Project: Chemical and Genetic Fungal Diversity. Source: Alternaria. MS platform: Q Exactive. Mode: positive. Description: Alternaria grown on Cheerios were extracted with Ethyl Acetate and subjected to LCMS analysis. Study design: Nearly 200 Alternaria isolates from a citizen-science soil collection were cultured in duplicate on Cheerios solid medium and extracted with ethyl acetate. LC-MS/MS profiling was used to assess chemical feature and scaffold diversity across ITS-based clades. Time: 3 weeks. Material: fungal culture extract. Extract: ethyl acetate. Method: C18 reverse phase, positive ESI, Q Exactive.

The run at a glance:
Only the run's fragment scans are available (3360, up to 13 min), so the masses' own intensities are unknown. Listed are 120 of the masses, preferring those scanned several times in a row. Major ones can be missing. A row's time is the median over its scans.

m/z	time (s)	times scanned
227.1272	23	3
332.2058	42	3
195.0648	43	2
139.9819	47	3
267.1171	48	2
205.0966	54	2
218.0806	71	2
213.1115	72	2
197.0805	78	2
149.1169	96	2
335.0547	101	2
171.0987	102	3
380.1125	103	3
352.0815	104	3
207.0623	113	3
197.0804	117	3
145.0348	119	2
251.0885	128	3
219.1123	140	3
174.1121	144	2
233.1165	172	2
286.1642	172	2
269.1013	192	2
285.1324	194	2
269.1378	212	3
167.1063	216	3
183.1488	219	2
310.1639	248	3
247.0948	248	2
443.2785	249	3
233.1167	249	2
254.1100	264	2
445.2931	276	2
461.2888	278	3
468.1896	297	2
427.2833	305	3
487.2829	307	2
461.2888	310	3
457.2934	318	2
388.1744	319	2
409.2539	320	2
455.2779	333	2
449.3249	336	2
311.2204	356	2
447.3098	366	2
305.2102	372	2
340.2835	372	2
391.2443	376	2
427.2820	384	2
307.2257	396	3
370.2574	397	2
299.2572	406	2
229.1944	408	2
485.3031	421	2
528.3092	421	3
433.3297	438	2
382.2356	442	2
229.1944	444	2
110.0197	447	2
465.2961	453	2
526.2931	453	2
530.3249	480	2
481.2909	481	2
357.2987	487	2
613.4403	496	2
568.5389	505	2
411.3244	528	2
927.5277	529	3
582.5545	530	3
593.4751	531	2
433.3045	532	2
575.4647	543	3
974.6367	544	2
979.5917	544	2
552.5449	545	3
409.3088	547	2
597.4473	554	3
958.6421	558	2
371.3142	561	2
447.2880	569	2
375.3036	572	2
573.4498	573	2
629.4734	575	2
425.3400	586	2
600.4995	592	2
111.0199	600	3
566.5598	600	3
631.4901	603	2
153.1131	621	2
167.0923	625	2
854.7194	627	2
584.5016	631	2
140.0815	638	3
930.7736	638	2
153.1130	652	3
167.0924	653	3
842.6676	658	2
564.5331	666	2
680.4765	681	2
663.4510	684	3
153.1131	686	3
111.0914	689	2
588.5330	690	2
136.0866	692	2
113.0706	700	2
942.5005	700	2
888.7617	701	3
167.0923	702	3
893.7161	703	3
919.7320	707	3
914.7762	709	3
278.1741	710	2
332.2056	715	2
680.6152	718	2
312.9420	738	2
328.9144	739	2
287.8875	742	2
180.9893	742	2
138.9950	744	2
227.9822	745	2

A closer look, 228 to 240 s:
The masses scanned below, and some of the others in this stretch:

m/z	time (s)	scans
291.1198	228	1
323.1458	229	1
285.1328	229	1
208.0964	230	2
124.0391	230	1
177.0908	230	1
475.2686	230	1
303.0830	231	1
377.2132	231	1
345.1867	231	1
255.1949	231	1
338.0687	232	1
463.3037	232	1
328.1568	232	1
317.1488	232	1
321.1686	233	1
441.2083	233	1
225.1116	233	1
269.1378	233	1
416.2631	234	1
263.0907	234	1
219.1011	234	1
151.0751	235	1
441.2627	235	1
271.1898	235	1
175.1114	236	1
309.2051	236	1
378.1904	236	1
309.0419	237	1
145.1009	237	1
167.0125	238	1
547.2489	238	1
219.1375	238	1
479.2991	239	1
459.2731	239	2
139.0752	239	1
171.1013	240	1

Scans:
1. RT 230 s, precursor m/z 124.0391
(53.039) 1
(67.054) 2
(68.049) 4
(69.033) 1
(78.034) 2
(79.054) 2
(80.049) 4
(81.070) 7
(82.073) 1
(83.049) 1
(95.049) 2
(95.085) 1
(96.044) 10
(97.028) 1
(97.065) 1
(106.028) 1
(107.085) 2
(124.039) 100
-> C6H6NO2+; most likely C6H5NO2 as [M+H]+. No structure assigned.
Structure candidates for C6H5NO2 [M+H]+, most likely first: nicotinic acid, O=C(O)c1cccnc1, p=35%; Isonicotinic acid, O=C(O)c1ccncc1, p=7%; none of these, p=58%
Peak assignments: m/z 53.039 C4H5+ loss of C2HNO2; m/z 68.049 C4H6N+ loss of C2O2; m/z 69.033 C4H5O+ loss of C2HNO; m/z 78.034 C5H4N+ loss of CH2O2; m/z 80.049 C5H6N+ loss of CO2; m/z 96.044 C5H6NO+ loss of CO; m/z 97.028 C5H5O2+ loss of HCN; m/z 106.028 C6H4NO+ loss of H2O; m/z 124.039 precursor

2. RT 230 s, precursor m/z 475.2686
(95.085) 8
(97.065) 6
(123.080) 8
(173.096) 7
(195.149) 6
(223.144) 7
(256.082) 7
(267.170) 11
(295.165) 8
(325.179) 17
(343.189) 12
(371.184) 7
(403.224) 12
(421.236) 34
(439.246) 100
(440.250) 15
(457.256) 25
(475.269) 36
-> Tentative composition C27H39O7+.
Peak assignments: m/z 95.085 C7H11+; m/z 97.065 C6H9O+; m/z 123.080 C8H11O+; m/z 173.096 C12H13O+; m/z 325.179 C21H25O3+ loss of C6H14O4; m/z 343.189 C21H27O4+ loss of C6H12O3; m/z 371.184 C22H27O5+ loss of C5H12O2; m/z 403.224 C27H31O3+; m/z 421.236 C27H33O4+ loss of 3 H2O; m/z 439.246 C27H35O5+ loss of 2 H2O; m/z 457.256 C27H37O6+ loss of H2O; m/z 475.269 precursor

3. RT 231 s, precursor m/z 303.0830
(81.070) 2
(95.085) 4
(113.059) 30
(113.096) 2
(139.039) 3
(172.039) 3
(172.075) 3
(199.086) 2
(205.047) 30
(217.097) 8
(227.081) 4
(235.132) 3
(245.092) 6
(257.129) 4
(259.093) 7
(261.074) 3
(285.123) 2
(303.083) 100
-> C14H16NaO6+; most likely C14H16O6 as [M+Na]+. No structure assigned.
Peak assignments: m/z 81.070 C6H9+; m/z 95.085 C7H11+; m/z 113.059 C6H9O2+ loss of C8H7NaO4; m/z 113.096 C7H13O+ loss of C7H3NaO5; m/z 139.039 C7H7O3+ loss of C7H9NaO3; m/z 205.047 C9H10NaO4+ loss of C5H6O2; m/z 259.093 C13H16NaO4+ loss of CO2; m/z 261.074 C14H13O5+; m/z 303.083 precursor

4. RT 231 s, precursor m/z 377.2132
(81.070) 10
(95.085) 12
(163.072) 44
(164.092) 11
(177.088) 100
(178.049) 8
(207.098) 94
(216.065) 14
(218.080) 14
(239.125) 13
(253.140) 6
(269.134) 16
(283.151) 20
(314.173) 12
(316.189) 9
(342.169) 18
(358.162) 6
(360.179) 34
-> C14H28N6O6, [M+H]+: COCN(CO)c1nc(N(COC)COC)nc(N(COC)COC)n1 or an isomer (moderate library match).
Peak assignments: m/z 81.070 C6H9+; m/z 95.085 C7H11+; m/z 163.072 C6H7N6+; m/z 177.088 C7H9N6+; m/z 207.098 C8H11N6O+; m/z 283.151 C11H19N6O3+

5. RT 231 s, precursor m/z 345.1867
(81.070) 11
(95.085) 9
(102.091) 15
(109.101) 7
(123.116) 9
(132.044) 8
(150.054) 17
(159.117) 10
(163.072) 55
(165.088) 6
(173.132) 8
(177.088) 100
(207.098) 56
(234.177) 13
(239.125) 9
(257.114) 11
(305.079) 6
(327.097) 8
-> Tentative composition C15H30NaO7+. This ion alone may not settle the call.
Peak assignments: m/z 81.070 C6H9+; m/z 95.085 C7H11+; m/z 109.101 C8H13+; m/z 123.116 C9H15+; m/z 159.117 C12H15+; m/z 165.088 C8H14NaO2+ loss of C7H16O5; m/z 173.132 C13H17+; m/z 239.125 C11H20NaO4+ loss of C4H10O3

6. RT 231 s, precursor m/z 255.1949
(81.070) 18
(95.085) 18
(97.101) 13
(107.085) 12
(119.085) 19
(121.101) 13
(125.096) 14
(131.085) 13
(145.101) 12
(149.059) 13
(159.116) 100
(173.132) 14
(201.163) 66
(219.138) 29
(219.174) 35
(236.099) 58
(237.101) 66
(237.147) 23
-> Ion formula C15H27O3+; adduct and structure open.
Structure candidates for C15H26O3 [M+H]+, most likely first: CC1=CCC2C(CC2(C)CO)C(C)(O)CCC1O, p=14%; Trichocarane b, CC(C)C1(O)C(O)CC2(C)CC=C(CO)CCC21, p=13%; Pulicanadienol, CC(C)C1C=CC(C)(O)CCC=C(CO)CC1O, p=3%; none of these, p=70%
Peak assignments: m/z 81.070 C6H9+ loss of C9H18O3; m/z 95.085 C7H11+ loss of C8H16O3; m/z 97.101 C7H13+ loss of C8H14O3; m/z 107.085 C8H11+ loss of C7H16O3; m/z 119.085 C9H11+; m/z 125.096 C8H13O+ loss of C7H14O2; m/z 131.085 C10H11+; m/z 159.116 C12H15+; m/z 173.132 C13H17+; m/z 201.163 C15H21+ loss of 3 H2O; m/z 219.174 C15H23O+ loss of 2 H2O

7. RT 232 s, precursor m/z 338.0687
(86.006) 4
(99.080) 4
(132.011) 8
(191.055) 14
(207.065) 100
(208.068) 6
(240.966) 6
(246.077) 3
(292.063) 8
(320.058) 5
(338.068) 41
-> Formula C15H15NO6S ([M+H]+), rings plus double bonds: 9. No structure assigned.
Peak assignments: m/z 99.080 C6H11O+; m/z 132.011 C4H6NO2S+; m/z 191.055 C7H11O6+ loss of C8H5NS; m/z 207.065 C11H11O4+ loss of C4H5NO2S; m/z 292.063 C14H14NO4S+ loss of CH2O2; m/z 320.058 C15H14NO5S+ loss of H2O; m/z 338.068 precursor

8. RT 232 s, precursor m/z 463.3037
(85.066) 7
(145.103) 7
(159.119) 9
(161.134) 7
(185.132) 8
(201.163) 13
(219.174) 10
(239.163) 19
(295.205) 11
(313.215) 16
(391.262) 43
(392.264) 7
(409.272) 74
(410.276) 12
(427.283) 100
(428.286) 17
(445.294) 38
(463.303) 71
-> C27H43O6+; most likely C27H42O6 as [M+H]+. No structure assigned.
Peak assignments: m/z 185.132 C14H17+; m/z 201.163 C15H21+; m/z 219.174 C15H23O+; m/z 239.163 C14H23O3+; m/z 313.215 C21H29O2+ loss of C6H14O4; m/z 391.262 C27H35O2+; m/z 409.272 C27H37O3+ loss of 3 H2O; m/z 427.283 C27H39O4+ loss of 2 H2O; m/z 445.294 C27H41O5+ loss of H2O; m/z 463.303 precursor

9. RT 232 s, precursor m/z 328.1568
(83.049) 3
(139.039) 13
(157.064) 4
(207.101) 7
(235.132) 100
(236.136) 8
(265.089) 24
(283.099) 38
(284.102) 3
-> Tentative composition C16H26NO4S+. This scan alone may not settle the call.
Peak assignments: m/z 139.039 C7H7O3+ loss of C9H19NOS; m/z 207.101 C12H15O3+ loss of C4H11NOS; m/z 235.132 C14H19O3+ loss of C2H7NOS; m/z 265.089 C14H17O3S+; m/z 283.099 C14H19O4S+ loss of C2H7N

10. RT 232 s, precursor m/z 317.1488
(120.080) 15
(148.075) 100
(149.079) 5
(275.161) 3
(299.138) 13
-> Tentative composition C17H21N2O4+.
Peak assignments: m/z 120.080 C8H10N+ loss of C9H11NO4; m/z 148.075 C9H10NO+ loss of C8H11NO3; m/z 299.138 C17H19N2O3+ loss of H2O

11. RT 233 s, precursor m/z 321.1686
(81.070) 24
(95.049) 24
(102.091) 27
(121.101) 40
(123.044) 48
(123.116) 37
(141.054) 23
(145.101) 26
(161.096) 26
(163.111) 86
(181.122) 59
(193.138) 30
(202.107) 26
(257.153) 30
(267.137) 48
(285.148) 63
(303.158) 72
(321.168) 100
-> Mass differences fit H2O to 303.158, 2 H2O to 285.148, 3 H2O to 267.137, CH2O2 + H2O to 257.153. Fragments with one fitting formula: 163.111 C11H15O+, 145.101 C11H13+, 141.054 C7H9O3+, 123.116 C9H15+, 123.044 C7H7O2+, 102.091 C5H12NO+, 95.049 C6H7O+, 81.070 C6H9+. No confident formula. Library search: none.

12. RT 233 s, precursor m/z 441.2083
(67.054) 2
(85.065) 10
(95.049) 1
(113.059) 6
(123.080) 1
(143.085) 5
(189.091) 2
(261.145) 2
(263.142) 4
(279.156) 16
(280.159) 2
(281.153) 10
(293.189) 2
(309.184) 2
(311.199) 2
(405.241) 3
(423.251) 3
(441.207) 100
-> C20H34NaO9+; most likely C20H34O9 as [M+Na]+. No structure assigned.
Peak assignments: m/z 67.054 C5H7+; m/z 85.065 C5H9O+; m/z 95.049 C6H7O+; m/z 113.059 C6H9O2+; m/z 123.080 C8H11O+; m/z 143.085 C11H11+; m/z 189.091 C12H13O2+; m/z 261.145 C14H22NaO3+ loss of C6H12O6; m/z 279.156 C14H24NaO4+ loss of C6H10O5; m/z 281.153 C19H21O2+; m/z 441.207 precursor

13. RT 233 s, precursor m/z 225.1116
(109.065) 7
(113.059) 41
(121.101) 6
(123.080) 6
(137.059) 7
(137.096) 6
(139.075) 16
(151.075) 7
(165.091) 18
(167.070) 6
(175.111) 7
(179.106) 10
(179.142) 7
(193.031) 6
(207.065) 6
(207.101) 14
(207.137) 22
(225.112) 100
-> Ion formula C12H17O4+; adduct and structure open.
Peak assignments: m/z 109.065 C7H9O+ loss of C5H8O3; m/z 113.059 C6H9O2+ loss of C6H8O2; m/z 123.080 C8H11O+ loss of C4H6O3; m/z 137.059 C8H9O2+ loss of C4H8O2; m/z 137.096 C9H13O+ loss of C3H4O3; m/z 139.075 C8H11O2+ loss of C4H6O2; m/z 151.075 C9H11O2+ loss of C3H6O2; m/z 165.091 C10H13O2+ loss of C2H4O2; m/z 167.070 C9H11O3+ loss of C3H6O; m/z 179.106 C11H15O2+ loss of CH2O2; m/z 207.101 C12H15O3+ loss of H2O; m/z 225.112 precursor

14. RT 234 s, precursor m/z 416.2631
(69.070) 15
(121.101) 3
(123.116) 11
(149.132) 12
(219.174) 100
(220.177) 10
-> C21H38NO7+; most likely C21H34O7 as [M+NH4]+. No structure assigned.
Peak assignments: m/z 69.070 C5H9+; m/z 123.116 C9H15+; m/z 149.132 C11H17+; m/z 219.174 C15H23O+ loss of C6H15NO6

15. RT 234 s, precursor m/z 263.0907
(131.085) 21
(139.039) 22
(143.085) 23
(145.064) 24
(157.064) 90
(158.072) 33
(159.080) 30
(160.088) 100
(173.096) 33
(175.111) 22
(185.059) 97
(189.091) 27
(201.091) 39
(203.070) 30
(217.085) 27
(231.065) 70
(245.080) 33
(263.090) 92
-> Ion formula C14H15O5+; adduct and structure open.
Structure candidates for C14H14O5 [M+H]+, most likely first: COc1cc(C)c2c(c1)C1OC(=O)CC1(C)OC2=O, p=6%; COC(=O)C12CC(=O)OC1c1cc(OC)ccc1C2, p=5%; CC=C1C(=O)OC23C=CC4C(OC)=COC(OC12)C43 (in silico), p=5%; COC(=O)C1=CC2C=C(C)C1C1(CCC(=O)O1)C2=O, p=3%; none of these, p=81%
Peak assignments: m/z 131.085 C10H11+ loss of C4H4O5; m/z 139.039 C7H7O3+ loss of C7H8O2; m/z 143.085 C11H11+ loss of C3H4O5; m/z 145.064 C10H9O+ loss of C4H6O4; m/z 157.064 C11H9O+ loss of C3H6O4; m/z 158.072 C11H10O+•; m/z 159.080 C11H11O+ loss of C3H4O4; m/z 160.088 C11H12O+•; m/z 173.096 C12H13O+ loss of C2H2O4; m/z 175.111 C12H15O+ loss of C2O4; m/z 185.059 C12H9O2+ loss of C2H6O3; m/z 189.091 C12H13O2+ loss of C2H2O3; m/z 201.091 C13H13O2+ loss of CH2O3; m/z 203.070 C12H11O3+ loss of C2H4O2; m/z 217.085 C13H13O3+ loss of CH2O2; m/z 231.065 C13H11O4+ loss of CH4O; m/z 245.080 C14H13O4+ loss of H2O; m/z 263.090 precursor

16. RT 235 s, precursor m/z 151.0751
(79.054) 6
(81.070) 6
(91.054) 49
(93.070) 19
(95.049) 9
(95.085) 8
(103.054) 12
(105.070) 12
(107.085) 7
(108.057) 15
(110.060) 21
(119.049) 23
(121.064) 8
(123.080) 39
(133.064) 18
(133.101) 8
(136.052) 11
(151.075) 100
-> Ion formula C9H11O2+; adduct and structure open.
Peak assignments: m/z 79.054 C6H7+ loss of C3H4O2; m/z 81.070 C6H9+ loss of C3H2O2; m/z 91.054 C7H7+ loss of C2H4O2; m/z 93.070 C7H9+ loss of C2H2O2; m/z 95.049 C6H7O+ loss of C3H4O; m/z 95.085 C7H11+ loss of C2O2; m/z 103.054 C8H7+ loss of CH4O2; m/z 105.070 C8H9+ loss of CH2O2; m/z 107.085 C8H11+ loss of CO2; m/z 108.057 C7H8O+•; m/z 119.049 C8H7O+ loss of CH4O; m/z 121.064 C8H9O+ loss of CH2O; m/z 123.080 C8H11O+ loss of CO; m/z 133.064 C9H9O+ loss of H2O; m/z 136.052 C8H8O2+•; m/z 151.075 precursor

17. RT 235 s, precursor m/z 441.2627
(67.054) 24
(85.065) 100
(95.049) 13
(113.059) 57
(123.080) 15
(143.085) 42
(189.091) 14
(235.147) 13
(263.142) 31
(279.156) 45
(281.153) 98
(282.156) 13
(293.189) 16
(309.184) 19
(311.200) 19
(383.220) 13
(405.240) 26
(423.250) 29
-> Ion formula C27H37O5+; adduct and structure open.
Peak assignments: m/z 67.054 C5H7+; m/z 85.065 C5H9O+; m/z 95.049 C6H7O+; m/z 113.059 C6H9O2+; m/z 123.080 C8H11O+; m/z 143.085 C11H11+; m/z 189.091 C12H13O2+; m/z 235.147 C18H19+; m/z 263.142 C19H19O+ loss of C8H18O4; m/z 281.153 C19H21O2+ loss of C8H16O3; m/z 293.189 C21H25O+ loss of C6H12O4; m/z 309.184 C21H25O2+ loss of C6H12O3; m/z 311.200 C21H27O2+ loss of C6H10O3; m/z 383.220 C24H31O4+ loss of C3H6O; m/z 405.240 C27H33O3+ loss of 2 H2O; m/z 423.250 C27H35O4+ loss of H2O

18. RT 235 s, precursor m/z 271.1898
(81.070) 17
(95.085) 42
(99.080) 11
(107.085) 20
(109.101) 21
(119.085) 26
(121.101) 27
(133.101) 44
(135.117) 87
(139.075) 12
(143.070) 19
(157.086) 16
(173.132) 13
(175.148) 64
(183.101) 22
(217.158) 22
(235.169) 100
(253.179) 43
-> Level 3: related to the [M+H-H2O]+ ion of 5-hydroxyculmorin, CC1(C)C(O)CCC2(C)C3C(O)CC2(C)C(O)C31, with +H2O2 (+34.0055 Da). Ion formula C15H27O4+. The scaffold is a hypothesis.
Peak assignments: m/z 81.070 C6H9+ loss of C9H18O4; m/z 95.085 C7H11+ loss of C8H16O4; m/z 99.080 C6H11O+ loss of C9H16O3; m/z 107.085 C8H11+ loss of C7H16O4; m/z 109.101 C8H13+ loss of C7H14O4; m/z 119.085 C9H11+; m/z 133.101 C10H13+; m/z 135.117 C10H15+ loss of C5H12O4; m/z 139.075 C8H11O2+ loss of C7H16O2; m/z 143.070 C7H11O3+ loss of C8H16O; m/z 157.086 C8H13O3+ loss of C7H14O; m/z 173.132 C13H17+; m/z 175.148 C13H19+; m/z 183.101 C10H15O3+ loss of C5H12O; m/z 235.169 C15H23O2+ loss of 2 H2O; m/z 253.179 C15H25O3+ loss of H2O

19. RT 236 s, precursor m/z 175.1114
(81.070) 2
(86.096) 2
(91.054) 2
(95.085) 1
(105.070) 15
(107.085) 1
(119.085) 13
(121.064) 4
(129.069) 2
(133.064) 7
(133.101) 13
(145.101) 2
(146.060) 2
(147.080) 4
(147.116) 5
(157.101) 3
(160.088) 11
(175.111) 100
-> Level 4: C12H15O+.
Peak assignments: m/z 81.070 C6H9+ loss of C6H6O; m/z 91.054 C7H7+ loss of C5H8O; m/z 95.085 C7H11+ loss of C5H4O; m/z 105.070 C8H9+ loss of C4H6O; m/z 107.085 C8H11+ loss of C4H4O; m/z 119.085 C9H11+ loss of C3H4O; m/z 121.064 C8H9O+ loss of C4H6; m/z 129.069 C10H9+ loss of C2H6O; m/z 133.064 C9H9O+ loss of C3H6; m/z 133.101 C10H13+ loss of C2H2O; m/z 145.101 C11H13+ loss of CH2O; m/z 147.080 C10H11O+ loss of C2H4; m/z 147.116 C11H15+ loss of CO; m/z 157.101 C12H13+ loss of H2O; m/z 160.088 C11H12O+•; m/z 175.111 precursor

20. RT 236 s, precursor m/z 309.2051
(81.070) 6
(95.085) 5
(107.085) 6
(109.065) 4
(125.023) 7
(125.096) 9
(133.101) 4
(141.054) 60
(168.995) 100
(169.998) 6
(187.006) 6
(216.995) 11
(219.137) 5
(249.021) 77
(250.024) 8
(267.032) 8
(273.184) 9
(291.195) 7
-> Tentative composition C18H29O4+. Some main peaks are unassigned, so the spectrum may be mixed.

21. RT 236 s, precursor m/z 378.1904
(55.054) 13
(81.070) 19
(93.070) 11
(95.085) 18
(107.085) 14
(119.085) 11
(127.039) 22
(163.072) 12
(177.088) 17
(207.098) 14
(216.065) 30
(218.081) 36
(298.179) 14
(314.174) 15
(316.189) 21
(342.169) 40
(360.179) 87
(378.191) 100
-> Tentative composition C20H28NO6+.
Peak assignments: m/z 55.054 C4H7+; m/z 81.070 C6H9+; m/z 93.070 C7H9+; m/z 95.085 C7H11+; m/z 107.085 C8H11+; m/z 119.085 C9H11+; m/z 127.039 C6H7O3+; m/z 216.065 C12H10NO3+ loss of C8H18O3; m/z 218.081 C12H12NO3+ loss of C8H16O3; m/z 298.179 C19H24NO2+ loss of CH4O4; m/z 314.174 C19H24NO3+ loss of CH2O2 + H2O; m/z 316.189 C19H26NO3+ loss of CH2O3; m/z 342.169 C20H24NO4+ loss of 2 H2O; m/z 360.179 C20H26NO5+ loss of H2O; m/z 378.191 precursor

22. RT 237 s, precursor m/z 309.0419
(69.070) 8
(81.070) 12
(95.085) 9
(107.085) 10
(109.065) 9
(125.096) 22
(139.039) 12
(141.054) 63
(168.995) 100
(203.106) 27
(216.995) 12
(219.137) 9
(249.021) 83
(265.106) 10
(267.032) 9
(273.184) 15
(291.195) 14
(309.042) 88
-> Tentative composition C14H13O6S+.
Peak assignments: m/z 81.070 C6H9+; m/z 109.065 C7H9O+ loss of C7H4O5S; m/z 139.039 C7H7O3+ loss of C7H6O3S; m/z 141.054 C7H9O3+ loss of C7H4O3S; m/z 168.995 C7H5O3S+ loss of C7H8O3; m/z 249.021 C12H9O4S+ loss of C2H4O2; m/z 267.032 C12H11O5S+ loss of C2H2O; m/z 309.042 precursor

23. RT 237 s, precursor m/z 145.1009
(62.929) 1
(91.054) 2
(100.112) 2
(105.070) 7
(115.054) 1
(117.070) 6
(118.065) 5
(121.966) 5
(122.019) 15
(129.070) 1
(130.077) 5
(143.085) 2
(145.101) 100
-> Ion formula C11H13+; adduct and structure open.

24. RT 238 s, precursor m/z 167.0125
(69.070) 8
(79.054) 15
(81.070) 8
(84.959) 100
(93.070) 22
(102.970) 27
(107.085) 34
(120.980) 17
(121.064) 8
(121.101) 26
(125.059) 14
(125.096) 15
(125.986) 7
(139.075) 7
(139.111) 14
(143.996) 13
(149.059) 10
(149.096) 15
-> Reads as calcium adduct ion (CaC5H7N2O2+). This scan alone may not settle the call.

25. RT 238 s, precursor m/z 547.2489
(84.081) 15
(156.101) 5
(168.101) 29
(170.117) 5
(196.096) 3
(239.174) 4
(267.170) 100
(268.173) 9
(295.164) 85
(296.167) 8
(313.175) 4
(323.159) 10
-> Fragments with one fitting formula: 170.117 C9H16NO2+, 84.081 C5H10N+. No confident formula. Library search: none.

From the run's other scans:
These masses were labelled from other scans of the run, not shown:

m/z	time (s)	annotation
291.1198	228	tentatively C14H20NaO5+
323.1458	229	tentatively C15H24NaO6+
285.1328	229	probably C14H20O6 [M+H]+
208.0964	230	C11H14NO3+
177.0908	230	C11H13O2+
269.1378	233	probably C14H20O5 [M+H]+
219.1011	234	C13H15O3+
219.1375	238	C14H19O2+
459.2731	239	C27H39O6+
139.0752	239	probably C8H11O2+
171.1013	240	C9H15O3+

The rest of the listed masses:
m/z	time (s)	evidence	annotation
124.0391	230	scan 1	probably C6H5NO2 [M+H]+
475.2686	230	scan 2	tentatively C27H39O7+
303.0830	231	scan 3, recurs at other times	probably C14H16O6 [M+Na]+ (perhaps background, or a peak's tail)
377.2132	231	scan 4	tentatively COCN(CO)c1nc(N(COC)COC)nc(N(COC)COC)n1 or an isomer, C14H28N6O6 [M+H]+, usually a lab contaminant
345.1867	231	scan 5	tentatively C15H30NaO7+
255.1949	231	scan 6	C15H27O3+
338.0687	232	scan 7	probably C15H15NO6S [M+H]+
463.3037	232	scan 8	probably C27H42O6 [M+H]+
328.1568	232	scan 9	tentatively C16H26NO4S+
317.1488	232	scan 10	tentatively C17H21N2O4+
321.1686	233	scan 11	unknown
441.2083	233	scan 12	probably C20H34O9 [M+Na]+
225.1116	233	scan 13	C12H17O4+
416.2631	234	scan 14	probably C21H34O7 [M+NH4]+
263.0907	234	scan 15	C14H15O5+
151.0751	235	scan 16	C9H11O2+
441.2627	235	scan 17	C27H37O5+
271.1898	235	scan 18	C15H27O4+
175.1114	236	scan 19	C12H15O+
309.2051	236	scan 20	tentatively C18H29O4+ (the spectrum may be mixed)
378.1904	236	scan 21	tentatively C20H28NO6+
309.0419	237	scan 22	tentatively C14H13O6S+
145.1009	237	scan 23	probably C11H13+
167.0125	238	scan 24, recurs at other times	probably a calcium adduct ion (perhaps background, or a peak's tail)
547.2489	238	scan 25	unknown
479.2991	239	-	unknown